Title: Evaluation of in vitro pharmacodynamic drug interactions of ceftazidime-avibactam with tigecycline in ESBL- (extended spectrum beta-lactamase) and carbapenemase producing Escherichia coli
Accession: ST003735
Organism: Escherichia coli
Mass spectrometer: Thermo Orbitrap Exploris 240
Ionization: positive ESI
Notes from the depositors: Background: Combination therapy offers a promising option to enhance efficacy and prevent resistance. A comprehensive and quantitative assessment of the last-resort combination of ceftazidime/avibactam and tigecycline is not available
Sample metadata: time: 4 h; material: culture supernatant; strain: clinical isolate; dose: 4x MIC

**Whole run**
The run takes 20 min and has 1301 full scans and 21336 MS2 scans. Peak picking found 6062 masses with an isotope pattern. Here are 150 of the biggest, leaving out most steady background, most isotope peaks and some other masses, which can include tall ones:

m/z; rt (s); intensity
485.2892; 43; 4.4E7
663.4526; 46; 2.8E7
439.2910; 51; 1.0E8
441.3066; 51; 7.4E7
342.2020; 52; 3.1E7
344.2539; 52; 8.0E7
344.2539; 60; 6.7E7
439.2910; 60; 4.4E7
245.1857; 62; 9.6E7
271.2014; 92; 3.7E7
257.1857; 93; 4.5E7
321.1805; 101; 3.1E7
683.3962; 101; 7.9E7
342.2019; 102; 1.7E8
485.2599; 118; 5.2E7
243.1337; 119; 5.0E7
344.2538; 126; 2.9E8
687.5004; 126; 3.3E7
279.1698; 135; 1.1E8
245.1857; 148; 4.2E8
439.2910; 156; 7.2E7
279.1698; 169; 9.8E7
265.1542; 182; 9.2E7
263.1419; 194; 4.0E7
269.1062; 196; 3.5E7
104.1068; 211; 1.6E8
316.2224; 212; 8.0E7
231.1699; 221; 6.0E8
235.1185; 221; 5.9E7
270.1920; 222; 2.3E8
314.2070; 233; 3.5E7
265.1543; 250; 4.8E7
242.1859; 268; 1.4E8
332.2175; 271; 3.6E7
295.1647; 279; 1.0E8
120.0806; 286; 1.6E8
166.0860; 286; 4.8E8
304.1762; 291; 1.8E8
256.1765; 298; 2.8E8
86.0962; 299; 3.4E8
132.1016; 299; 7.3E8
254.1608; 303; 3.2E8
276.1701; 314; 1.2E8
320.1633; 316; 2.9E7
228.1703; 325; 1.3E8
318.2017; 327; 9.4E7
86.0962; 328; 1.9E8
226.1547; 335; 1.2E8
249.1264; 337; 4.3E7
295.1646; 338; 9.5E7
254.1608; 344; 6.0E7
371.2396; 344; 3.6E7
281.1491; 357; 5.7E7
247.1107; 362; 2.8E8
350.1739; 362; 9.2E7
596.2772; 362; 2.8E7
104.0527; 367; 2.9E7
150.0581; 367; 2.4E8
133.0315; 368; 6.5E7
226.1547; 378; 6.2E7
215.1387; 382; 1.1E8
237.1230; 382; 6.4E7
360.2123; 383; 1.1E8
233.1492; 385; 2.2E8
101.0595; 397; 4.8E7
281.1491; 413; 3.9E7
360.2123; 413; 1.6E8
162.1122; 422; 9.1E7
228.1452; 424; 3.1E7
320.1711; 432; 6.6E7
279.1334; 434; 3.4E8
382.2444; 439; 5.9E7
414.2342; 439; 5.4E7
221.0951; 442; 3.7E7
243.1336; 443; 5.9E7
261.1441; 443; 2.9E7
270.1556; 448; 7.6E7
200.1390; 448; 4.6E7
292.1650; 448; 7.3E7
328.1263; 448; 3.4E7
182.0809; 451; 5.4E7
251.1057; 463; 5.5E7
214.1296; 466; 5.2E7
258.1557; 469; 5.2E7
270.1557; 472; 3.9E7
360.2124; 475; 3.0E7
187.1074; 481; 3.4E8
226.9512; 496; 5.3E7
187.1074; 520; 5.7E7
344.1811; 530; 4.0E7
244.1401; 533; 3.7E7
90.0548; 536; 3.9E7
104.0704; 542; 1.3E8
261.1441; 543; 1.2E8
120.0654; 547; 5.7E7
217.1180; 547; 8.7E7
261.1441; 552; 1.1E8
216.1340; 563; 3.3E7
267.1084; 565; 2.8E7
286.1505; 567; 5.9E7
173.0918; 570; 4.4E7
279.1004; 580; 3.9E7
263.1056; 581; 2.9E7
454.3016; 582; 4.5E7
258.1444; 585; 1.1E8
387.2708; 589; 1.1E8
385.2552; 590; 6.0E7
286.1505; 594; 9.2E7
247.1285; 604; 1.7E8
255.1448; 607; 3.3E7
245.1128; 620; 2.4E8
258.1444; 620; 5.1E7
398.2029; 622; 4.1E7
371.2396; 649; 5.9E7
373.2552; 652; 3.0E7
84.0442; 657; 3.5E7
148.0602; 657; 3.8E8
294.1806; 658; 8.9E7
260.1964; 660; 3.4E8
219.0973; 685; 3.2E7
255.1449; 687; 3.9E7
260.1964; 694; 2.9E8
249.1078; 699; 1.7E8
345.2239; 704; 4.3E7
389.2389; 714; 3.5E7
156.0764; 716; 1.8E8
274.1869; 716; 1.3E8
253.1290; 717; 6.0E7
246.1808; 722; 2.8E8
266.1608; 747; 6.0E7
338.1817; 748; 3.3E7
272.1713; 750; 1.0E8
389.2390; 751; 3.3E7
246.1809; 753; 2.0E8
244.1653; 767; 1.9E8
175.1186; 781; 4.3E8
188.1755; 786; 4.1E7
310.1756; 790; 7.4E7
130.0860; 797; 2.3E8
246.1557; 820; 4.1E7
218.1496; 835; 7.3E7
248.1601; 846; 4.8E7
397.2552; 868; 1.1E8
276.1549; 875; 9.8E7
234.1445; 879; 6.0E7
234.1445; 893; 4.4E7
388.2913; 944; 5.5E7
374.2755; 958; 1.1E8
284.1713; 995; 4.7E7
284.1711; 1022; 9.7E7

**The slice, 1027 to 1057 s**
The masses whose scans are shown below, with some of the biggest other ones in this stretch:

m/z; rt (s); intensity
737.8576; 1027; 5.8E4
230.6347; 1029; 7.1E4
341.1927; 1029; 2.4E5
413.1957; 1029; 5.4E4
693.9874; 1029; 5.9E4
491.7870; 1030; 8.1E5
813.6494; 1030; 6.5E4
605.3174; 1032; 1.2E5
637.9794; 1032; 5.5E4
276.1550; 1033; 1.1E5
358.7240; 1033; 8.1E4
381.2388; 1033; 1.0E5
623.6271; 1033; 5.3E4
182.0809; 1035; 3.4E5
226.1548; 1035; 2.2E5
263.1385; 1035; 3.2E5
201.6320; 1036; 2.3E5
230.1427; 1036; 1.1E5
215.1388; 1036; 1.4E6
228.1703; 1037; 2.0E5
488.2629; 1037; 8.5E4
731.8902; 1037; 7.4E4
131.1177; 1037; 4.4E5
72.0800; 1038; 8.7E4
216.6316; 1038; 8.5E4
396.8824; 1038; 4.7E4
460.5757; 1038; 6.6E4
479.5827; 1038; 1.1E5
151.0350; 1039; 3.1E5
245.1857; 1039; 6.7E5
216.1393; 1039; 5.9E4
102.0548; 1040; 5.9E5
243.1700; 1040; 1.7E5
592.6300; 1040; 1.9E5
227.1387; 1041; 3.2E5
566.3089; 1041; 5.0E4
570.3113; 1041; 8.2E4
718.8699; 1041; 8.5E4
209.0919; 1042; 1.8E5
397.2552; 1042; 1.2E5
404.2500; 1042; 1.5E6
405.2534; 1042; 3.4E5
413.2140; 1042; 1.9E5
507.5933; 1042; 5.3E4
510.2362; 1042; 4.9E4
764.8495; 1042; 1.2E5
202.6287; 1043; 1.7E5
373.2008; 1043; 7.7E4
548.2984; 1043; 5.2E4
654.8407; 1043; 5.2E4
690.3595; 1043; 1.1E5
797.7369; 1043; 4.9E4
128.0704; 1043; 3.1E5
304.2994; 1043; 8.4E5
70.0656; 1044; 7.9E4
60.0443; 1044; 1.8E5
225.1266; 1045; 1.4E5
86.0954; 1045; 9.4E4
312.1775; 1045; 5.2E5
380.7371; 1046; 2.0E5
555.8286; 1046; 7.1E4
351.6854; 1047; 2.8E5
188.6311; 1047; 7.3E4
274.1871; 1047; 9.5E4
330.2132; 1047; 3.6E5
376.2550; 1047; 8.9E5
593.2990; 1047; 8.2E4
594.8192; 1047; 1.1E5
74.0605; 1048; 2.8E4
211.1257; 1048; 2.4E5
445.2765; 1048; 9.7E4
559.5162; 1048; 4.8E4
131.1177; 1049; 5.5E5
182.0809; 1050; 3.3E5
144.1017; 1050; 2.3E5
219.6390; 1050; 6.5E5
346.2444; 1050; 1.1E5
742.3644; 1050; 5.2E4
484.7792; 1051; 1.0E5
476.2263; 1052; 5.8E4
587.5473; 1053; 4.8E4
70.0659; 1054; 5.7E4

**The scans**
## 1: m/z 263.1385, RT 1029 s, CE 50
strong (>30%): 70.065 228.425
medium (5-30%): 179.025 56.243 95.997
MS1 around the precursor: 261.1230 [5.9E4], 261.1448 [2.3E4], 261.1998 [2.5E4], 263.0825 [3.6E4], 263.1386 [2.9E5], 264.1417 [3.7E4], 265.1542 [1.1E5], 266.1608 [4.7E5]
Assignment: Tentative composition C14H19N2O3+.
Annotated peaks:
70.065: C4H8N+
Possible structures for C14H18N2O3 [M+H]+ (probability):
Prolylyphenylalanine, O=C(O)C(Cc1ccccc1)NC(=O)C1CCCN1, p=0.29
something else, p=0.71

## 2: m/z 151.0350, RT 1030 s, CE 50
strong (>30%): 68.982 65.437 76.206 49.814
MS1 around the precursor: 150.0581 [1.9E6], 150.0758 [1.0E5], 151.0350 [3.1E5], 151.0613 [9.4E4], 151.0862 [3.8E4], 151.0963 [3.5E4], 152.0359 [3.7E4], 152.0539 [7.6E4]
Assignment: Reads as magnesium adduct ion (MgC5H7N2O2+). A better scan would help confirm this.

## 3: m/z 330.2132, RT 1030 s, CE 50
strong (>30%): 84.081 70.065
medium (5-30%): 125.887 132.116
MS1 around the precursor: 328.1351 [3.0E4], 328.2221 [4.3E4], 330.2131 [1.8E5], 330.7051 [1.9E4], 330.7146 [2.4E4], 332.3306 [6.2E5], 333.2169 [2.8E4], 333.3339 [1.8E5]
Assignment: C14H28N5O4+; most likely C14H27N5O4 as [M+H]+. No structure assigned. A better scan would help confirm this.
Annotated peaks:
70.065: C4H8N+
84.081: C5H10N+

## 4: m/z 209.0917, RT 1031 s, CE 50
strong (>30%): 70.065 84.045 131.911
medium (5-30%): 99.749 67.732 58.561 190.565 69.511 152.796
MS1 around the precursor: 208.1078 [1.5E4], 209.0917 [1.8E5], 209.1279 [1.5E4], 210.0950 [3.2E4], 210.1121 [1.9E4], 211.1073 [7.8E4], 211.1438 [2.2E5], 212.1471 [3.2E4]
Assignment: Composition C10H13N2O3+; not identified further. Much of the strong signal is not assigned to this ion.

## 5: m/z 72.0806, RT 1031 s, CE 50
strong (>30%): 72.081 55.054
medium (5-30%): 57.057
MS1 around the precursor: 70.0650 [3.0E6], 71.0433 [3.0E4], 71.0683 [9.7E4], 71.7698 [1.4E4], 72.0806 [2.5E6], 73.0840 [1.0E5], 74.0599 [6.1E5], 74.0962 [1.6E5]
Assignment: Composition C4H10N+; not identified further.
Annotated peaks:
55.054: C4H7+ loss of NH3
72.081: C4H10N+ precursor

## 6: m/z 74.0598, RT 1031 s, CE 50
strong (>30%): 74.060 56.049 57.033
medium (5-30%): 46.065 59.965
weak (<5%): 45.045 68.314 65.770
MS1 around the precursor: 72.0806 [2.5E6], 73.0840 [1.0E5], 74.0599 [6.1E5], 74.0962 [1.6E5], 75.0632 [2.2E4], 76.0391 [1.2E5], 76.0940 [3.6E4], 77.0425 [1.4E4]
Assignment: C3H8NO+; most likely C3H7NO as [M+H]+. No structure assigned.
Annotated peaks:
46.065: C2H8N+ loss of CO
56.049: C3H6N+ loss of H2O
57.033: C3H5O+ loss of NH3
74.060: C3H8NO+ precursor
Possible structures for C3H7NO [M+H]+ (probability):
Aminoacetone, CC(=O)CN, p=0.39
Propanamide, CCC(N)=O, p=0.09
2-aminoprop-2-en-1-ol, C=C(N)CO, p=0.03
something else, p=0.49

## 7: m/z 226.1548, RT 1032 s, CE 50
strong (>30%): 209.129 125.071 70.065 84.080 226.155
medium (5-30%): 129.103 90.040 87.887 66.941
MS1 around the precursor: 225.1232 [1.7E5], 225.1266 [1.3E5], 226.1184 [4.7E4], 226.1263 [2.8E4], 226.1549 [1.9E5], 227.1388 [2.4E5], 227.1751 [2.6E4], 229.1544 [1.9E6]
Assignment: C11H20N3O2+; most likely C11H19N3O2 as [M+H]+. No structure assigned. Class: Carboxylic acids and derivatives.
Annotated peaks:
70.065: C4H8N+
84.080: C5H10N+
125.071: C6H9N2O+
129.103: C6H13N2O+ loss of C5H7NO
209.129: C11H17N2O2+ loss of NH3
226.155: C11H20N3O2+ precursor

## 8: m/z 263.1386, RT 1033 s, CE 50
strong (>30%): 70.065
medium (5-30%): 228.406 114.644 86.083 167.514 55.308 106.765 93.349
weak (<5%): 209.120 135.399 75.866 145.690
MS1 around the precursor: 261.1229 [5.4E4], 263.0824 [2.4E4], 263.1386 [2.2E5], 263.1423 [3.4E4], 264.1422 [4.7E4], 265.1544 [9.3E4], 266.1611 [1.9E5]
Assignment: Tentative composition C14H19N2O3+.
Annotated peaks:
70.065: C4H8N+
Possible structures for C14H18N2O3 [M+H]+ (probability):
Prolylyphenylalanine, O=C(O)C(Cc1ccccc1)NC(=O)C1CCCN1, p=0.23
something else, p=0.77

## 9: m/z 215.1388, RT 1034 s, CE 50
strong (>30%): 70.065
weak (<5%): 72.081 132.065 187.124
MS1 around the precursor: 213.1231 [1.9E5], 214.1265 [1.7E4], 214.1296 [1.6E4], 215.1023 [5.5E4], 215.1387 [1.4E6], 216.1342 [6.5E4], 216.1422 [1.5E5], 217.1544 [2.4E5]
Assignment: Likely H-Pro-Val-OH, CC(C)C(NC(=O)C1CCCN1)C(=O)O or a close isomer (C10H18N2O3, [M+H]+).
Annotated peaks:
70.065: C4H8N+

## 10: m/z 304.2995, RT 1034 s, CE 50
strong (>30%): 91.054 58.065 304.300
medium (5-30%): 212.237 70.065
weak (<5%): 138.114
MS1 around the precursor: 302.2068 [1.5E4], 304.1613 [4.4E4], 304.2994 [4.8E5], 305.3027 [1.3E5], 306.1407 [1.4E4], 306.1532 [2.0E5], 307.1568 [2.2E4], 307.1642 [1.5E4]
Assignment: Composition C21H38N+; not identified further.
Annotated peaks:
58.065: C3H8N+
70.065: C4H8N+
91.054: C7H7+
212.237: C14H30N+ loss of C7H8
304.300: C21H38N+ precursor

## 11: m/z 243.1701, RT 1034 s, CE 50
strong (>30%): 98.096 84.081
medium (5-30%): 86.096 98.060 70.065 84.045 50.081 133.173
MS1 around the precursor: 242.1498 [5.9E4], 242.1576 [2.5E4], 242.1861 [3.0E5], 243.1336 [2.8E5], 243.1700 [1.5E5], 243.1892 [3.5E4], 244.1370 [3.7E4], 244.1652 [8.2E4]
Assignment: Composition C12H23N2O3+; not identified further.
Annotated peaks:
70.065: C4H8N+
84.045: C4H6NO+
84.081: C5H10N+
86.096: C5H12N+
98.060: C5H8NO+
98.096: C6H12N+

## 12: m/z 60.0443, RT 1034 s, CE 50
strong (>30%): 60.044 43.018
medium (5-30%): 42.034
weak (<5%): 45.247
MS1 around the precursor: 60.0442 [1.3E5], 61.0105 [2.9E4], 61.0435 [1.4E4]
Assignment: Composition C2H6NO+; not identified further. Possibly formed in the source.
Annotated peaks:
42.034: C2H4N+ loss of H2O
43.018: C2H3O+ loss of NH3
60.044: C2H6NO+ precursor

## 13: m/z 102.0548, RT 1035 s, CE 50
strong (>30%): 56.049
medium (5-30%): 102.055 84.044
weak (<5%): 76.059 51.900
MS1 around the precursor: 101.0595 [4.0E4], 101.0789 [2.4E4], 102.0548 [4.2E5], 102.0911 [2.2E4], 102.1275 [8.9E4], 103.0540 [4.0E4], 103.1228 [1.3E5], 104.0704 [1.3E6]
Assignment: Composition C4H8NO2+; not identified further. Class: Carboxylic acids and derivatives. Possibly formed in the source.
Annotated peaks:
56.049: C3H6N+ loss of CH2O2
84.044: C4H6NO+ loss of H2O
102.055: C4H8NO2+ precursor

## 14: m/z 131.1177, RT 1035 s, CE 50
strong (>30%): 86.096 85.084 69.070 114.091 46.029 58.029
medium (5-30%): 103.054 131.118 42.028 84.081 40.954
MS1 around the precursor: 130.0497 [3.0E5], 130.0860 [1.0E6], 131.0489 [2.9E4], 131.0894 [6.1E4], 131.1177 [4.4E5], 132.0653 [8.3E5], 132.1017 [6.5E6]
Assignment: C6H15N2O+; most likely C6H14N2O as [M+H]+. No structure assigned.
Annotated peaks:
46.029: CH4NO+ loss of C5H11N
58.029: C2H4NO+ loss of C4H11N
69.070: C5H9+ loss of CH6N2O
84.081: C5H10N+ loss of CH5NO
86.096: C5H12N+ loss of CH3NO
114.091: C6H12NO+ loss of NH3
131.118: C6H15N2O+ precursor
Possible structures for C6H14N2O [M+H]+ (probability):
N-(5-aminopentyl)formamide, NCCCCCNC=O, p=0.45
something else, p=0.55

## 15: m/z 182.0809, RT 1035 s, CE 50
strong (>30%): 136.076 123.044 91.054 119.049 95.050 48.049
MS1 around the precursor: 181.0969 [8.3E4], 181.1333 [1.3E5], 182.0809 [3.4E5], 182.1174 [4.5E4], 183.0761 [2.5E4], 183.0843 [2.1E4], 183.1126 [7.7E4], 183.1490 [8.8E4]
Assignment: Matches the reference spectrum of Tyrosine. Formula C9H11NO3, ion [M+H]+, structure c1cc(CC(N)C(=O)O)ccc1O.
Annotated peaks:
91.054: C7H7+ benzyl/tropylium
95.050: C6H7O+ (*c1ccc(O)cc1)
119.049: C8H7O+ loss of CH5NO2
123.044: C7H7O2+ loss of C2H5NO
136.076: C8H10NO+ tyrosine immonium

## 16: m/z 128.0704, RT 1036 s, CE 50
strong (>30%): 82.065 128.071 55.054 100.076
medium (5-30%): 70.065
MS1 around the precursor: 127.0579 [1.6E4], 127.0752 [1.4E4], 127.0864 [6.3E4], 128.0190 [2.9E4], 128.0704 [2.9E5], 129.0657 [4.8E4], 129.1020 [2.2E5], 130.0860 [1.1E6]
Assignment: Composition C6H10NO2+; not identified further.
Annotated peaks:
55.054: C4H7+ loss of C2H3NO2
70.065: C4H8N+ loss of C2H2O2
82.065: C5H8N+ loss of CH2O2
100.076: C5H10NO+ loss of CO
128.071: C6H10NO2+ precursor
Possible structures (probability):
O=C(O)C1=NCCCC1 as [M+H]+, p=0.31
Isoguvacine, O=C(O)C1=CCNCC1 as [M+H]+, p=0.07
O=C(O)C1CCC(O)CN1 as [M+H-H2O]+, p=0.04
4-Methylene-proline, C=C1CNC(C(=O)O)C1 as [M+H]+, p=0.04
something else, p=0.54

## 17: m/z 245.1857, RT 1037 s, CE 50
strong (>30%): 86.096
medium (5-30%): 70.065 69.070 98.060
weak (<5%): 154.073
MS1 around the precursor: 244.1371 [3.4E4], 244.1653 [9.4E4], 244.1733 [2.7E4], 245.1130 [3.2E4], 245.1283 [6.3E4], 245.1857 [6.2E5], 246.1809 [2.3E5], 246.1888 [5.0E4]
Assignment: C12H25N2O3+; most likely C12H24N2O3 as [M+H]+. No structure assigned.
Annotated peaks:
69.070: C5H9+
70.065: C4H8N+
86.096: C5H12N+
98.060: C5H8NO+

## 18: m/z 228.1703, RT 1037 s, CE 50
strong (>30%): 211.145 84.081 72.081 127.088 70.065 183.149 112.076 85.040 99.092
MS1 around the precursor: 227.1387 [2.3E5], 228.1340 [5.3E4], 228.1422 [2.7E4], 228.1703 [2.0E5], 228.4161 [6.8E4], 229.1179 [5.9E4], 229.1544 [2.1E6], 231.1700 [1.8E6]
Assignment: Composition C11H22N3O2+; not identified further.
Annotated peaks:
70.065: C4H8N+
72.081: C4H10N+
84.081: C5H10N+
85.040: C3H5N2O+
99.092: C5H11N2+
112.076: C6H10NO+
183.149: C10H19N2O+ loss of CH3NO
211.145: C11H19N2O2+ loss of NH3

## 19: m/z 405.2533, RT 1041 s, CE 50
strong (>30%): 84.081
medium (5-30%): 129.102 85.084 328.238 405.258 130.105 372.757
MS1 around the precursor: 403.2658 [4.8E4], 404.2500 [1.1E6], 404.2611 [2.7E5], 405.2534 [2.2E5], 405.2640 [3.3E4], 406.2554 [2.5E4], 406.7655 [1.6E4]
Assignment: Tentatively lysylglutamyllysine, NCCCCC(N)C(=O)NC(CCC(=O)O)C(=O)NC(CCCCN)C(=O)O or a related isomer (C17H33N5O6, [M+H]+). What was isolated is the M+1 isotope of that ion.

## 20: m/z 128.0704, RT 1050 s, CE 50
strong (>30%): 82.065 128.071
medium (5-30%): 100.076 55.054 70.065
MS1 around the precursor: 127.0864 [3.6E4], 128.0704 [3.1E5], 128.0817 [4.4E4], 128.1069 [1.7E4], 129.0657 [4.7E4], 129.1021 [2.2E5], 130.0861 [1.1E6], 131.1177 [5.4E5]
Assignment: Composition C6H10NO2+; not identified further.
Annotated peaks:
55.054: C4H7+ loss of C2H3NO2
70.065: C4H8N+ loss of C2H2O2
82.065: C5H8N+ loss of CH2O2
100.076: C5H10NO+ loss of CO
128.071: C6H10NO2+ precursor
Possible structures (probability):
O=C(O)C1=NCCCC1 as [M+H]+, p=0.31
Isoguvacine, O=C(O)C1=CCNCC1 as [M+H]+, p=0.07
O=C(O)C1CCC(O)CN1 as [M+H-H2O]+, p=0.04
4-Methylene-proline, C=C1CNC(C(=O)O)C1 as [M+H]+, p=0.04
something else, p=0.54

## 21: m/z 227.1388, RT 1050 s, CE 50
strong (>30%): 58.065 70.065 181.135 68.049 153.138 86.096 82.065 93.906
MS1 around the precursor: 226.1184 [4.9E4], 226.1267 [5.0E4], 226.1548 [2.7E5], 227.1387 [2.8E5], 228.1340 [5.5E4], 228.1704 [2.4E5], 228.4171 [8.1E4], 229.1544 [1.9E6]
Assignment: C11H19N2O3+; most likely C11H18N2O3 as [M+H]+. No structure assigned. Class: Carboxylic acids and derivatives.
Annotated peaks:
58.065: C3H8N+
68.049: C4H6N+
70.065: C4H8N+
82.065: C5H8N+
86.096: C5H12N+
153.138: C9H17N2+ loss of C2H2O3
Possible structures for C11H18N2O3 [M+H]+ (probability):
cyclo(L-Leu-L-4-Hyp), CC(C)CC1NC(=O)C2CC(O)CN2C1=O, p=0.12
CC(C)CC1NC(=O)C2C(O)CCN2C1=O, p=0.10
CCC(C)C1NC(=O)C2C(O)CCN2C1=O, p=0.07
CCC(C)C1NC(=O)C2CCC(O)N2C1=O, p=0.04
Staphyloamide A, CCC(C)C1NC(=O)C2(O)CCCN2C1=O, p=0.04
something else, p=0.63

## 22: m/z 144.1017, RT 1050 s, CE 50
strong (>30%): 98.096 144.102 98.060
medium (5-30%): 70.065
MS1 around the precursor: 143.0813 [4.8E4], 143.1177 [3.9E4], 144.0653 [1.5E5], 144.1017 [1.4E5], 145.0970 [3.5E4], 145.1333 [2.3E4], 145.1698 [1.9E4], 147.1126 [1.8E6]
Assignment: Composition C7H14NO2+; not identified further.
Annotated peaks:
70.065: C4H8N+ loss of C3H6O2
98.060: C5H8NO+ loss of C2H6O
98.096: C6H12N+ loss of CH2O2
144.102: C7H14NO2+ precursor

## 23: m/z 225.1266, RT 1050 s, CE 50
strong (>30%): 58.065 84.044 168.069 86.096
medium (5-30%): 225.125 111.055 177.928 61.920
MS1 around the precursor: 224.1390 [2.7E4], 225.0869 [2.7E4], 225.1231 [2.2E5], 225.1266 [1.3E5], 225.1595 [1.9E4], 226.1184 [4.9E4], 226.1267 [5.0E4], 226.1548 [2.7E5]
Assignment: Composition C8H21N2O3S+; not identified further.
Annotated peaks:
58.065: C3H8N+
84.044: C4H6NO+
86.096: C5H12N+
111.055: C5H7N2O+
168.069: C5H14NO3S+ loss of C3H7N
225.125: C8H21N2O3S+ precursor

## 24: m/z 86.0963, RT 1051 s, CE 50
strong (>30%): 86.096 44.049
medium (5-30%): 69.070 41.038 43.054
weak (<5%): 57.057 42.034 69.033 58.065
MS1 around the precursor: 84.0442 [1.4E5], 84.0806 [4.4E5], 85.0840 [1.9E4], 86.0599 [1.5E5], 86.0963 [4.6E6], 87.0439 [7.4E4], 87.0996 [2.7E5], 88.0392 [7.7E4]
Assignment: Composition C5H12N+; not identified further.
Annotated peaks:
41.038: C3H5+ loss of C2H7N
42.034: C2H4N+ loss of C3H8
43.054: C3H7+ loss of C2H5N
44.049: C2H6N+ loss of C3H6
69.070: C5H9+ loss of NH3
86.096: C5H12N+ precursor

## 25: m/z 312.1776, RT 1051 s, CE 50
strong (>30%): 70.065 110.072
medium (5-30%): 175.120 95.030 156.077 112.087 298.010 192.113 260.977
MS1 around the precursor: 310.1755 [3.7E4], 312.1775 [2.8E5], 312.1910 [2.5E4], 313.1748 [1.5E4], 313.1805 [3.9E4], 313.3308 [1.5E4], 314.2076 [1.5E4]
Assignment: C12H22N7O3+; most likely C12H21N7O3 as [M+H]+. No structure assigned. Class: Carboxylic acids and derivatives.
Annotated peaks:
70.065: C4H8N+
110.072: C5H8N3+
112.087: C5H10N3+
156.077: C6H10N3O2+
192.113: C10H14N3O+
Possible structures for C12H21N7O3 [M+H]+ (probability):
histidylarginine, NC(N)=NCCCC(NC(=O)C(N)Cc1cnc[nH]1)C(=O)O, p=0.20
arginylhistidine, N=C(N)NCCCC(N)C(=O)NC(Cc1cnc[nH]1)C(=O)O, p=0.15
NC(N)=NCCCC(N)C(=O)n1cnc(CC(N)C(=O)O)c1, p=0.04
something else, p=0.61

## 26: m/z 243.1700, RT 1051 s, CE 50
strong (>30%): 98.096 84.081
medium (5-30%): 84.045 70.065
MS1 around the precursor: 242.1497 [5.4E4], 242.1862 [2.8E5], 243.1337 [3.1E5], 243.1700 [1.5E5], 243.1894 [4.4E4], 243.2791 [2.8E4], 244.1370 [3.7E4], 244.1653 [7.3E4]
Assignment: Composition C12H23N2O3+; not identified further.
Annotated peaks:
70.065: C4H8N+
84.045: C4H6NO+
84.081: C5H10N+
98.096: C6H12N+

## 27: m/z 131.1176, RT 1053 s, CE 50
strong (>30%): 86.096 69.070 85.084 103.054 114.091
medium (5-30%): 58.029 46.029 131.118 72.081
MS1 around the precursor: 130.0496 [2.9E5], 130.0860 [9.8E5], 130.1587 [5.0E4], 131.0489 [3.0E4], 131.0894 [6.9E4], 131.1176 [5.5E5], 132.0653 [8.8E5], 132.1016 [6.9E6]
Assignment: C6H15N2O+; most likely C6H14N2O as [M+H]+. No structure assigned.
Annotated peaks:
46.029: CH4NO+ loss of C5H11N
58.029: C2H4NO+ loss of C4H11N
69.070: C5H9+ loss of CH6N2O
72.081: C4H10N+ loss of C2H5NO
86.096: C5H12N+ loss of CH3NO
114.091: C6H12NO+ loss of NH3
131.118: C6H15N2O+ precursor
Possible structures for C6H14N2O [M+H]+ (probability):
N-(5-aminopentyl)formamide, NCCCCCNC=O, p=0.45
something else, p=0.55

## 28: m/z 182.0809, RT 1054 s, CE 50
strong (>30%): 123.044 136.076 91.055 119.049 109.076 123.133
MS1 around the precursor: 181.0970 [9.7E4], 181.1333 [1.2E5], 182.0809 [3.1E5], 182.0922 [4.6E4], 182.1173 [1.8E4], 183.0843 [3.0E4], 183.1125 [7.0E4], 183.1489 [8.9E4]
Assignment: Best structure, with high confidence: Tyrosine, NC(Cc1ccc(O)cc1)C(=O)O (C9H11NO3, [M+H]+). Class: Carboxylic acids and derivatives.
Annotated peaks:
91.055: C7H7+ benzyl/tropylium
119.049: C8H7O+ loss of CH5NO2
123.044: C7H7O2+ loss of C2H5NO
136.076: C8H10NO+ tyrosine immonium
Possible structures for C9H11NO3 [M+H]+ (probability):
Tyrosine, NC(Cc1ccc(O)cc1)C(=O)O, p=0.92
something else, p=0.08

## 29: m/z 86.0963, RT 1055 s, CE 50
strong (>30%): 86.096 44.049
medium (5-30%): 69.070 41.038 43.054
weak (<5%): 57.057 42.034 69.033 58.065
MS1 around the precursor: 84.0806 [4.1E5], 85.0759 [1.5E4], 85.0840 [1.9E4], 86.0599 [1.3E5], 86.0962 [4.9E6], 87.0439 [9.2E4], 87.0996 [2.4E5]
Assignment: Composition C5H12N+; not identified further.
Annotated peaks:
41.038: C3H5+ loss of C2H7N
42.034: C2H4N+ loss of C3H8
43.054: C3H7+ loss of C2H5N
44.049: C2H6N+ loss of C3H6
69.070: C5H9+ loss of NH3
86.096: C5H12N+ precursor

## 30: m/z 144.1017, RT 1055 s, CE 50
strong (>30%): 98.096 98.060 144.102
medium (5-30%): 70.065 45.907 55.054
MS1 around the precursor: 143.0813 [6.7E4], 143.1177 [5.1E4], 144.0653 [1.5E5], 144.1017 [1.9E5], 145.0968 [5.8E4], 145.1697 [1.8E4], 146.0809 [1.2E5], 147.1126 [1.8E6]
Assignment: Composition C7H14NO2+; not identified further.
Annotated peaks:
55.054: C4H7+ loss of C3H7NO2
70.065: C4H8N+ loss of C3H6O2
98.060: C5H8NO+ loss of C2H6O
98.096: C6H12N+ loss of CH2O2
144.102: C7H14NO2+ precursor

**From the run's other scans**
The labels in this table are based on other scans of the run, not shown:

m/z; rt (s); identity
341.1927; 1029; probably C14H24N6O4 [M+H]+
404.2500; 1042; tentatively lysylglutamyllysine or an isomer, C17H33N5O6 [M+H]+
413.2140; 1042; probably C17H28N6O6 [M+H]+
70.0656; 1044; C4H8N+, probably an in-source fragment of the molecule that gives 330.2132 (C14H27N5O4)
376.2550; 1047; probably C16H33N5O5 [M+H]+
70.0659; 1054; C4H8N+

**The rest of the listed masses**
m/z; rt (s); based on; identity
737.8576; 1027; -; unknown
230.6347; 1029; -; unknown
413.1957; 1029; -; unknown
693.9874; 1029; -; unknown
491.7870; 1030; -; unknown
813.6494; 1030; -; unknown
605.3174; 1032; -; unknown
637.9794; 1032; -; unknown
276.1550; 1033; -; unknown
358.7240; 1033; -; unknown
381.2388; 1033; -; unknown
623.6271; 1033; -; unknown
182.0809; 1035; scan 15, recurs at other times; putatively Tyrosine, C9H11NO3 [M+H]+ (perhaps background, or a peak's tail)
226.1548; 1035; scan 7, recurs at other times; probably C11H19N3O2 [M+H]+ (perhaps background, or a peak's tail)
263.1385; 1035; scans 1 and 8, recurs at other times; tentatively C14H19N2O3+ (perhaps background, or a peak's tail)
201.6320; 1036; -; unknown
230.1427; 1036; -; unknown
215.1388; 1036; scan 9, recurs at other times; likely H-Pro-Val-OH or an isomer, C10H18N2O3 [M+H]+ (perhaps background, or a peak's tail)
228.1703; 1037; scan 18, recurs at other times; C11H22N3O2+ (perhaps background, or a peak's tail)
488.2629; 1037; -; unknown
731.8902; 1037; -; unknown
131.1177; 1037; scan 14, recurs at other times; probably C6H14N2O [M+H]+ (perhaps background, or a peak's tail)
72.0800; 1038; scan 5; C4H10N+
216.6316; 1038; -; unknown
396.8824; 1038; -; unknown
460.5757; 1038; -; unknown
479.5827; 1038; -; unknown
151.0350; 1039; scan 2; probably a magnesium adduct ion
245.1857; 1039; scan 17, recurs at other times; probably C12H24N2O3 [M+H]+ (perhaps background, or a peak's tail)
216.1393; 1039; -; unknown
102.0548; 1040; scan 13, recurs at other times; C4H8NO2+ (perhaps background, or a peak's tail)
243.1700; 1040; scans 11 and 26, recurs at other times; C12H23N2O3+ (perhaps background, or a peak's tail)
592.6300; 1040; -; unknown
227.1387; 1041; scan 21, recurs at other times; probably C11H18N2O3 [M+H]+ (perhaps background, or a peak's tail)
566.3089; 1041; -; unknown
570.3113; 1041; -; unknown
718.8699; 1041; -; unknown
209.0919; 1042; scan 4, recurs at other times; probably C10H13N2O3+ (the spectrum may be mixed) (perhaps background, or a peak's tail)
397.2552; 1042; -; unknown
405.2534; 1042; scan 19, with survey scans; probably an isotope peak of 404.2500
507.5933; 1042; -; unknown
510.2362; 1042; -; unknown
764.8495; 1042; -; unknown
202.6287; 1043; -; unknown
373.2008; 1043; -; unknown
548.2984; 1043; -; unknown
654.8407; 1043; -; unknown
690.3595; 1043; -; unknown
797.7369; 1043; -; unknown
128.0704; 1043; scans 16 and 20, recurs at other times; C6H10NO2+ (perhaps background, or a peak's tail)
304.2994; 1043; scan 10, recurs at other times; C21H38N+ (perhaps background, or a peak's tail)
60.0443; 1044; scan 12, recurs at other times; C2H6NO+ (perhaps background, or a peak's tail)
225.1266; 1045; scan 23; C8H21N2O3S+
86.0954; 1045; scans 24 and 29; C5H12N+
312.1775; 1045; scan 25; probably C12H21N7O3 [M+H]+
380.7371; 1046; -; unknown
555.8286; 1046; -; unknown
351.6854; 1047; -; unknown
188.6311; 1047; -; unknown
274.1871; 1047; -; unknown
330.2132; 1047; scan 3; probably C14H27N5O4 [M+H]+
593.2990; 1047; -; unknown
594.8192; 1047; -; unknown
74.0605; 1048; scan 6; probably C3H7NO [M+H]+
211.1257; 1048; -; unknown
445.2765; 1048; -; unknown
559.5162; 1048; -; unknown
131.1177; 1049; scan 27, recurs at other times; probably C6H14N2O [M+H]+ (perhaps background, or a peak's tail)
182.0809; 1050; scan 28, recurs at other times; Tyrosine, C9H11NO3 [M+H]+ (perhaps background, or a peak's tail)
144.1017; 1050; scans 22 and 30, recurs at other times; C7H14NO2+ (perhaps background, or a peak's tail)
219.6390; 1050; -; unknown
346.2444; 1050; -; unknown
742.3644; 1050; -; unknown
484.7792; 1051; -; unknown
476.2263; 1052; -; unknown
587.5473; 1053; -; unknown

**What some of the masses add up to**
- At 1047 s, 2 masses probably come from one molecule, C14H27N5O4: 330.2132 [M+H]+ and 70.0656 fragment.